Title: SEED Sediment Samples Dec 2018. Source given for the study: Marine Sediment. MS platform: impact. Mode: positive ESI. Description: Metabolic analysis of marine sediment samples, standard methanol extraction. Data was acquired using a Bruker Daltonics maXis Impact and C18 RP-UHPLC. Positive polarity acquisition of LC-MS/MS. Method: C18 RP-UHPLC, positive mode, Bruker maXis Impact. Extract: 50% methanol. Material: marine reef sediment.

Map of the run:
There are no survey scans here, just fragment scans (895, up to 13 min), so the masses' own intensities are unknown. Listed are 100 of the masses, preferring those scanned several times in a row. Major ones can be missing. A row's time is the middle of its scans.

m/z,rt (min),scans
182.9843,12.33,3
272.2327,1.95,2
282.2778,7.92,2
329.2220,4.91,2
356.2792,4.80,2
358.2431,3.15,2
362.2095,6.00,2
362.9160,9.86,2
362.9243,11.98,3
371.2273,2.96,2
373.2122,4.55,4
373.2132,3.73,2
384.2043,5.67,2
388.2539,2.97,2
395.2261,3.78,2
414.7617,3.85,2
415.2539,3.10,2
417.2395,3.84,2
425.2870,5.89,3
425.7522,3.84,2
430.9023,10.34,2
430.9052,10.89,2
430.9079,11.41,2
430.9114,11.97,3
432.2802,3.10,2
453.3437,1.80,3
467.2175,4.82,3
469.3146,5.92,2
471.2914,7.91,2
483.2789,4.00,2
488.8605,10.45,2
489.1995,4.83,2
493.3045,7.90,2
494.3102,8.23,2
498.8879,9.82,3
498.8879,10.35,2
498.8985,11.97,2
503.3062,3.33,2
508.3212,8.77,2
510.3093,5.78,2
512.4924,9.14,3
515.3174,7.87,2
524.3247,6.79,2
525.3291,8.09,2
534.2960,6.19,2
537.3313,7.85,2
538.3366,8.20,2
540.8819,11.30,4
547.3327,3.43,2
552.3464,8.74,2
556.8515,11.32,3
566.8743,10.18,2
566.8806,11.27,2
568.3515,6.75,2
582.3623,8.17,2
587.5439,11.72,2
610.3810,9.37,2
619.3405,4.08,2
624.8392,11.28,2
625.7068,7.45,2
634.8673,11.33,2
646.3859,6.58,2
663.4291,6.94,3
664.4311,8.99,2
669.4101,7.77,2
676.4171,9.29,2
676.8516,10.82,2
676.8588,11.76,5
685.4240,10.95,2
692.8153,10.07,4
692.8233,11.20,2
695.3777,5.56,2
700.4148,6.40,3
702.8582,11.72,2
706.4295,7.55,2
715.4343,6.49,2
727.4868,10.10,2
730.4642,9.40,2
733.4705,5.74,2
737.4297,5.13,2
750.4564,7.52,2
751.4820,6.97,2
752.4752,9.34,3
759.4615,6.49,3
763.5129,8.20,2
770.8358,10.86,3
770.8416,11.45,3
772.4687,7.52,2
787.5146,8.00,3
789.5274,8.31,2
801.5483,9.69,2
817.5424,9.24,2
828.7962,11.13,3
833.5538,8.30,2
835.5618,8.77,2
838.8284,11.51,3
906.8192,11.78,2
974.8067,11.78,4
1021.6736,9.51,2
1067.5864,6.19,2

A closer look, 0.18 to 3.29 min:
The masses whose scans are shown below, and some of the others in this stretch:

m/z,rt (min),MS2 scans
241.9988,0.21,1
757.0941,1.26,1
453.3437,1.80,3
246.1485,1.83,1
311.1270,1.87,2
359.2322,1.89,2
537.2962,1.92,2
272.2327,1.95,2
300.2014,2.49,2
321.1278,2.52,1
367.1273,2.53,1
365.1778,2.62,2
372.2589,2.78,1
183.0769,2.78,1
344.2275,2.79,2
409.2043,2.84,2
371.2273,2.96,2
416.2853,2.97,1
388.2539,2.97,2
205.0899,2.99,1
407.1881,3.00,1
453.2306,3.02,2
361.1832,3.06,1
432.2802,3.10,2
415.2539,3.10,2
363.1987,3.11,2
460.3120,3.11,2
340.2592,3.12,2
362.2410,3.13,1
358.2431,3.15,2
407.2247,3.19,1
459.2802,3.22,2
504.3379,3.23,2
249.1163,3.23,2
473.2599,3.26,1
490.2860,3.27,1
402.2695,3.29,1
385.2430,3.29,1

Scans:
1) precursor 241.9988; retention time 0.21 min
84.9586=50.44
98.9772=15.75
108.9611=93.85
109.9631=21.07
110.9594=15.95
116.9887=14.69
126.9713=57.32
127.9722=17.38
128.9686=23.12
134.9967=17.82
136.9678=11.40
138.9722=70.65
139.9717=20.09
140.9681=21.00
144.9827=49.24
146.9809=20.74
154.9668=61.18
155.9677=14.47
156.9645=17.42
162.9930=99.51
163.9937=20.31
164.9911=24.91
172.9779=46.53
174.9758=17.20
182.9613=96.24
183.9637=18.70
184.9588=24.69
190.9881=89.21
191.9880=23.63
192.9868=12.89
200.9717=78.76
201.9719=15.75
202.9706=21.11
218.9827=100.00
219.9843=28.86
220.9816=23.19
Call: Likely inorganic or metal-containing ion.

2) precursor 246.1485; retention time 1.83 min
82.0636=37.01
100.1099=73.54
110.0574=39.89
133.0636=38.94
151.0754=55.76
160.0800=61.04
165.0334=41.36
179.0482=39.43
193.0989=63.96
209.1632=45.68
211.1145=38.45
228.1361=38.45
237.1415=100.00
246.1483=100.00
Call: Ion formula probably C15H20NO2+. A better scan would help confirm this. Much of the strong signal is not assigned to this ion.

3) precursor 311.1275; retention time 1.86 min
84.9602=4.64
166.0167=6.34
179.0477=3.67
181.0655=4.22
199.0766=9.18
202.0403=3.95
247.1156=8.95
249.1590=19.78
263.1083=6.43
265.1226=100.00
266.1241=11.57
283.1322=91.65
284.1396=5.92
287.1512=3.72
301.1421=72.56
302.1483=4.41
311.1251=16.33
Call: Ion formula probably C19H19O4+.
Assigned peaks: m/z 181.0655 C13H9O+; m/z 265.1226 C18H17O2+ loss of CH2O2; m/z 283.1322 C18H19O3+ loss of CO; m/z 311.1251 C19H19O4+ precursor

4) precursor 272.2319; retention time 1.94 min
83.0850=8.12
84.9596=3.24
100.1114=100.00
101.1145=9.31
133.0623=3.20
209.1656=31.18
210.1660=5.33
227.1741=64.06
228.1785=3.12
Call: Mass differences fit C2H7N to 227.1741. By mass alone: 100.1114 C6H14N+, 83.0850 C6H11+. No formula scored well. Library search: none.

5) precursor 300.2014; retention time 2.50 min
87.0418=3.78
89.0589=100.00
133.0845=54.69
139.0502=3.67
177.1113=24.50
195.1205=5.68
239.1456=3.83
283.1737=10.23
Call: Likely Hexaethylene glycol, OCCOCCOCCOCCOCCOCCO (C12H26O7, [M+NH4]+). A better scan would help confirm this.
Assigned peaks: m/z 89.0589 C4H9O2+ (piece *CCOCCO); m/z 283.1737 C12H27O7+ loss of NH3
Possible structures for C12H26O7 [M+NH4]+ (probability): 84% Hexaethylene glycol, OCCOCCOCCOCCOCCOCCO; 16% none of these

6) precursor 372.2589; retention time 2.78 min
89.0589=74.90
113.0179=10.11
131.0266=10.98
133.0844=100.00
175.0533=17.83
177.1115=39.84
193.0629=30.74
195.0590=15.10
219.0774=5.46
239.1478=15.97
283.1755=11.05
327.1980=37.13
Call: Composition C16H38NO8+; not identified further. A better scan would help confirm this.

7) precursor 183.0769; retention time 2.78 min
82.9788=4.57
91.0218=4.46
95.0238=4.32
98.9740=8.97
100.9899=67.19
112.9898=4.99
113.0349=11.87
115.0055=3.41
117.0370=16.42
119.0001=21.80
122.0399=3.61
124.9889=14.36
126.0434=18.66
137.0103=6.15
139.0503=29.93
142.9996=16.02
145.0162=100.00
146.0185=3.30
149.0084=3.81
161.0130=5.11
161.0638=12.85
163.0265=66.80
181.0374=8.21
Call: By mass alone: 139.0503 C6H7N2O2+, 113.0349 C4H5N2O2+. No formula scored well. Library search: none.

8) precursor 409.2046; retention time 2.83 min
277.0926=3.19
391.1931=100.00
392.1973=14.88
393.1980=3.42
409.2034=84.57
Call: Mass differences fit H2O to 391.1931. Tentative formulas, best first: C23H26FN4O2+, score 0.44. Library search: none.

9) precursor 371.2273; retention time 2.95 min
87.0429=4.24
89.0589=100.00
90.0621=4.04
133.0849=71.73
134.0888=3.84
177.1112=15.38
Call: Tentatively Octaethylene glycol, OCCOCCOCCOCCOCCOCCOCCOCCO (C16H34O9, [M+H]+). Another ion of the same compound would help confirm this.
Assigned peaks: m/z 89.0589 C4H9O2+; m/z 133.0849 C6H13O3+; m/z 177.1112 C8H17O4+

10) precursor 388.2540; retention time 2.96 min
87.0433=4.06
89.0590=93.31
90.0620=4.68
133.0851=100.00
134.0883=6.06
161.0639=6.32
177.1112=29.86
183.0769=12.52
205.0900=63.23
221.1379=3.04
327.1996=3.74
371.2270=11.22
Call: Comes out with scan 9, and the two masses fit one molecule, C16H34O9, as [M+H]+ there and [M+NH4]+ here. Likely Octaethylene glycol, OCCOCCOCCOCCOCCOCCOCCOCCO (C16H34O9, [M+NH4]+). Class: Organooxygen compounds.
Assigned peaks: m/z 87.0433 C4H7O2+; m/z 89.0590 C4H9O2+ (piece *CCOCCO); m/z 133.0851 C6H13O3+ (piece *CCOCCOCCO); m/z 177.1112 C8H17O4+ (piece *CCOCCOCCOCCO); m/z 371.2270 C16H35O9+ loss of NH3
Possible structures for C16H34O9 [M+NH4]+ (probability): 87% Octaethylene glycol, OCCOCCOCCOCCOCCOCCOCCOCCO; 13% none of these

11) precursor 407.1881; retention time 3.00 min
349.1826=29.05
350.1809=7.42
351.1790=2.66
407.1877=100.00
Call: Ion formula probably C16H32NaO10+.
Assigned peaks: m/z 349.1826 C14H30NaO8+ loss of C2H2O2; m/z 407.1877 C16H32NaO10+ precursor

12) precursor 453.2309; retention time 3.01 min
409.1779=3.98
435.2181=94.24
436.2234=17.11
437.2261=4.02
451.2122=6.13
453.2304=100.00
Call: Tentative formulas, best first: C25H30FN4O3+, score 0.08. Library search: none.

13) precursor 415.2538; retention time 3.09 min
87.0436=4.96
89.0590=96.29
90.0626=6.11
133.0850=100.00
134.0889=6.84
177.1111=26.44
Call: C18H38O10, seen as [M+H]+. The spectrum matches Nonaethylene glycol, OCCOCCOCCOCCOCCOCCOCCOCCOCCO (MSI level 2). Regioisomers cannot be ruled out by MS2.
Assigned peaks: m/z 87.0436 C4H7O2+; m/z 89.0590 C4H9O2+ (piece *CCOCCO); m/z 133.0850 C6H13O3+ (piece *CCOCCOCCO); m/z 177.1111 C8H17O4+ (piece *CCOCCOCCOCCO)

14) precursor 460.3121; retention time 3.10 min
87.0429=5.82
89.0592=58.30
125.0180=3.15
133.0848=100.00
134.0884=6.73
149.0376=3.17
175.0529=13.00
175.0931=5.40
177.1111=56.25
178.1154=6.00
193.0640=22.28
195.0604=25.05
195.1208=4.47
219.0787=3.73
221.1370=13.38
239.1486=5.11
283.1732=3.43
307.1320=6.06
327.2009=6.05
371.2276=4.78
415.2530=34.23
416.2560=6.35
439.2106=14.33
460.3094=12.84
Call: Ion formula probably C20H46NO10+. The call may need more than this one scan.
Assigned peaks: m/z 89.0592 C4H9O2+; m/z 133.0848 C6H13O3+; m/z 177.1111 C8H17O4+; m/z 239.1486 C10H23O6+; m/z 327.2009 C14H31O8+; m/z 371.2276 C16H35O9+ loss of C4H11NO; m/z 415.2530 C18H39O10+ loss of C2H7N; m/z 460.3094 C20H46NO10+ precursor

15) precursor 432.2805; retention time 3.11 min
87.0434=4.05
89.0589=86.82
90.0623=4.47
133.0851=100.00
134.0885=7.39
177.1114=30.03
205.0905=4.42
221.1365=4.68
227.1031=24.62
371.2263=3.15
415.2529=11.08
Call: Comes out with scan 13, and the two masses fit one molecule, C18H38O10, as [M+H]+ there and [M+NH4]+ here. Likely Nonaethylene glycol, OCCOCCOCCOCCOCCOCCOCCOCCOCCO (C18H38O10, [M+NH4]+).
Assigned peaks: m/z 87.0434 C4H7O2+; m/z 89.0589 C4H9O2+ (piece *CCOCCO); m/z 133.0851 C6H13O3+ (piece *CCOCCOCCO); m/z 177.1114 C8H17O4+ (piece *CCOCCOCCOCCO); m/z 415.2529 C18H39O10+ loss of NH3
Possible structures for C18H38O10 [M+NH4]+ (probability): 87% Nonaethylene glycol, OCCOCCOCCOCCOCCOCCOCCOCCOCCO; 13% none of these

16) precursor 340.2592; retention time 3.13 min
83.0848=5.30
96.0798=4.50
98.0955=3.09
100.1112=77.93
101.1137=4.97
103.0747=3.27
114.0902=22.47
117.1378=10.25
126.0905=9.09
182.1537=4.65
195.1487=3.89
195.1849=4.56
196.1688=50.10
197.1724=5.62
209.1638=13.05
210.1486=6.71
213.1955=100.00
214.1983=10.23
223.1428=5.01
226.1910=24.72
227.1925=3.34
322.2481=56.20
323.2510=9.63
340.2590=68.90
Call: C18H34N3O3+; most likely C18H33N3O3 as [M+H]+. No structure assigned.
Assigned peaks: m/z 83.0848 C6H11+; m/z 96.0798 C6H10N+; m/z 100.1112 C6H14N+; m/z 114.0902 C6H12NO+; m/z 117.1378 C6H17N2+; m/z 126.0905 C7H12NO+; m/z 182.1537 C11H20NO+; m/z 195.1849 C12H23N2+; m/z 196.1688 C12H22NO+; m/z 209.1638 C12H21N2O+; m/z 210.1486 C12H20NO2+; m/z 213.1955 C12H25N2O+; m/z 226.1910 C12H24N3O+; m/z 322.2481 C18H32N3O2+ loss of H2O; m/z 340.2590 C18H34N3O3+ precursor
Possible structures for C18H33N3O3 [M+H]+ (probability): 17% O=C1CCCCCNC(=O)CCCCC(=O)NCCCCCCN1 (in silico); 12% O=C1CCCCCNC(=O)CCCCCNC(=O)CCCCCN1; 71% none of these

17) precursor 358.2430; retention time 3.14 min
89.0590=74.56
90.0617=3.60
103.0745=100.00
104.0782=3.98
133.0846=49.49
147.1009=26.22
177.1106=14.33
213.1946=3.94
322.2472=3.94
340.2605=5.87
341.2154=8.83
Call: Likely COCCOCCOCCOCCOCCOCCOCCO (C15H32O8, [M+NH4]+).
Assigned peaks: m/z 89.0590 C4H9O2+; m/z 103.0745 C5H11O2+ (piece *CCOCCOC); m/z 147.1009 C7H15O3+ (piece *CCOCCOCCOC); m/z 341.2154 C15H33O8+ loss of NH3
Possible structures for C15H32O8 [M+NH4]+ (probability): 75% COCCOCCOCCOCCOCCOCCOCCO; 25% none of these

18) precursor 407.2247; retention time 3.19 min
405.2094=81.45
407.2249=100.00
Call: Ion formula probably C17H36NaO9+. Another ion of the same compound would help confirm this.

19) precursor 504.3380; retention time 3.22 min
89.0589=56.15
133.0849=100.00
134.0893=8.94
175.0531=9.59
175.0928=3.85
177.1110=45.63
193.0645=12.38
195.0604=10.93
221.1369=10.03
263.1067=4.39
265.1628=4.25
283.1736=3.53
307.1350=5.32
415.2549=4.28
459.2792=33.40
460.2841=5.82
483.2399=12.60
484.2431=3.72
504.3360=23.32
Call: C22H50NO11+; most likely C22H46O11 as [M+NH4]+. No structure assigned. A better scan would help confirm this.
Assigned peaks: m/z 89.0589 C4H9O2+; m/z 133.0849 C6H13O3+; m/z 177.1110 C8H17O4+; m/z 193.0645 C14H9O+; m/z 459.2792 C20H43O11+ loss of C2H7N; m/z 504.3360 C22H50NO11+ precursor

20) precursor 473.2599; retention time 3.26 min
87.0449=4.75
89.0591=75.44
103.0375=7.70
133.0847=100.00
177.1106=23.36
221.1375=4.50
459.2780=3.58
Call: Ion formula probably C20H41O12+. Another ion of the same compound would help confirm this.

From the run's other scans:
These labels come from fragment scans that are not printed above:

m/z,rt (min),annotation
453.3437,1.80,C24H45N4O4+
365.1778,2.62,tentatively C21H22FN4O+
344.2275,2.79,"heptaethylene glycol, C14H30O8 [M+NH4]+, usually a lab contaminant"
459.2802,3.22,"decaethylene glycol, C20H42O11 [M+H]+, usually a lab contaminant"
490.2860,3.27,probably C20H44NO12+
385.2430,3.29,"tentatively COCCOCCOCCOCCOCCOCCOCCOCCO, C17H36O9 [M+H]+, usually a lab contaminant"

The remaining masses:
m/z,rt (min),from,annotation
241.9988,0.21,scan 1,probably an inorganic or metal-containing ion
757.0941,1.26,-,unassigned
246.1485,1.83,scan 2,tentatively C15H20NO2+ (the spectrum may be mixed)
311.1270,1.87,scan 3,tentatively C19H19O4+
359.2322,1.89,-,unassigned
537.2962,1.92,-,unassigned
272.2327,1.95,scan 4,unassigned
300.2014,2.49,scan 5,"likely Hexaethylene glycol, C12H26O7 [M+NH4]+, usually a lab contaminant"
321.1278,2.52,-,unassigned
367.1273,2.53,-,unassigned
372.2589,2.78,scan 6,"probably C16H38NO8+, in a PEG-type series, so probably a contaminant"
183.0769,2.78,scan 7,unassigned
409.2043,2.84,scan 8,unassigned
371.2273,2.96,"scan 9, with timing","probably [M+H]+ of the molecule that gives 388.2539 (likely Octaethylene glycol), usually a lab contaminant"
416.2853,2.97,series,"likely a PEG-type polymer or detergent, one of a series with steps of C2H4O"
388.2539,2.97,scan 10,"likely Octaethylene glycol, C16H34O9 [M+NH4]+, usually a lab contaminant"
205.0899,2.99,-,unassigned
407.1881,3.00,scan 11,tentatively C16H32NaO10+
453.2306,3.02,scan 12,unassigned
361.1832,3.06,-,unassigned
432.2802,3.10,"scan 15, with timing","probably [M+NH4]+ of the molecule that gives 415.2539 (putatively Nonaethylene glycol), usually a lab contaminant"
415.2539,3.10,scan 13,"putatively Nonaethylene glycol, C18H38O10 [M+H]+, usually a lab contaminant"
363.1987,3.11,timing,"probably [M+Na]+ of the molecule that gives 358.2431 (likely COCCOCCOCCOCCOCCOCCOCCO), usually a lab contaminant"
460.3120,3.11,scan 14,"tentatively C20H46NO10+, in a PEG-type series, so probably a contaminant"
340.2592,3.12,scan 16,probably C18H33N3O3 [M+H]+
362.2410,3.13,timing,probably [M+Na]+ of the molecule that gives 340.2592 (C18H33N3O3)
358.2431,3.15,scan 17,"likely COCCOCCOCCOCCOCCOCCOCCO, C15H32O8 [M+NH4]+, usually a lab contaminant"
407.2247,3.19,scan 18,tentatively C17H36NaO9+
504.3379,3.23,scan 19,"probably C22H46O11 [M+NH4]+, in a PEG-type series, so probably a contaminant"
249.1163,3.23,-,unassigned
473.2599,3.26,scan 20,tentatively C20H41O12+
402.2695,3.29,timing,"probably [M+NH4]+ of the molecule that gives 385.2430 (tentatively COCCOCCOCCOCCOCCOCCOCCOCCO), usually a lab contaminant"

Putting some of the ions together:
- At 2.97 min, 2 masses probably come from one molecule, likely Octaethylene glycol (C16H34O9), usually a lab contaminant: 388.2539 [M+NH4]+ and 371.2273 [M+H]+.
- At 3.10 min, 2 masses probably come from one molecule, putatively Nonaethylene glycol (C18H38O10), usually a lab contaminant: 415.2539 [M+H]+ and 432.2802 [M+NH4]+.
- At 3.12 min, 2 masses probably come from one molecule, C18H33N3O3: 340.2592 [M+H]+ and 362.2410 [M+Na]+.
- At 3.15 min, 2 masses probably come from one molecule, likely COCCOCCOCCOCCOCCOCCOCCO (C15H32O8), usually a lab contaminant: 358.2431 [M+NH4]+ and 363.1987 [M+Na]+.
- At 3.29 min, 2 masses probably come from one molecule, tentatively COCCOCCOCCOCCOCCOCCOCCOCCO (C17H36O9), usually a lab contaminant: 385.2430 [M+H]+ and 402.2695 [M+NH4]+.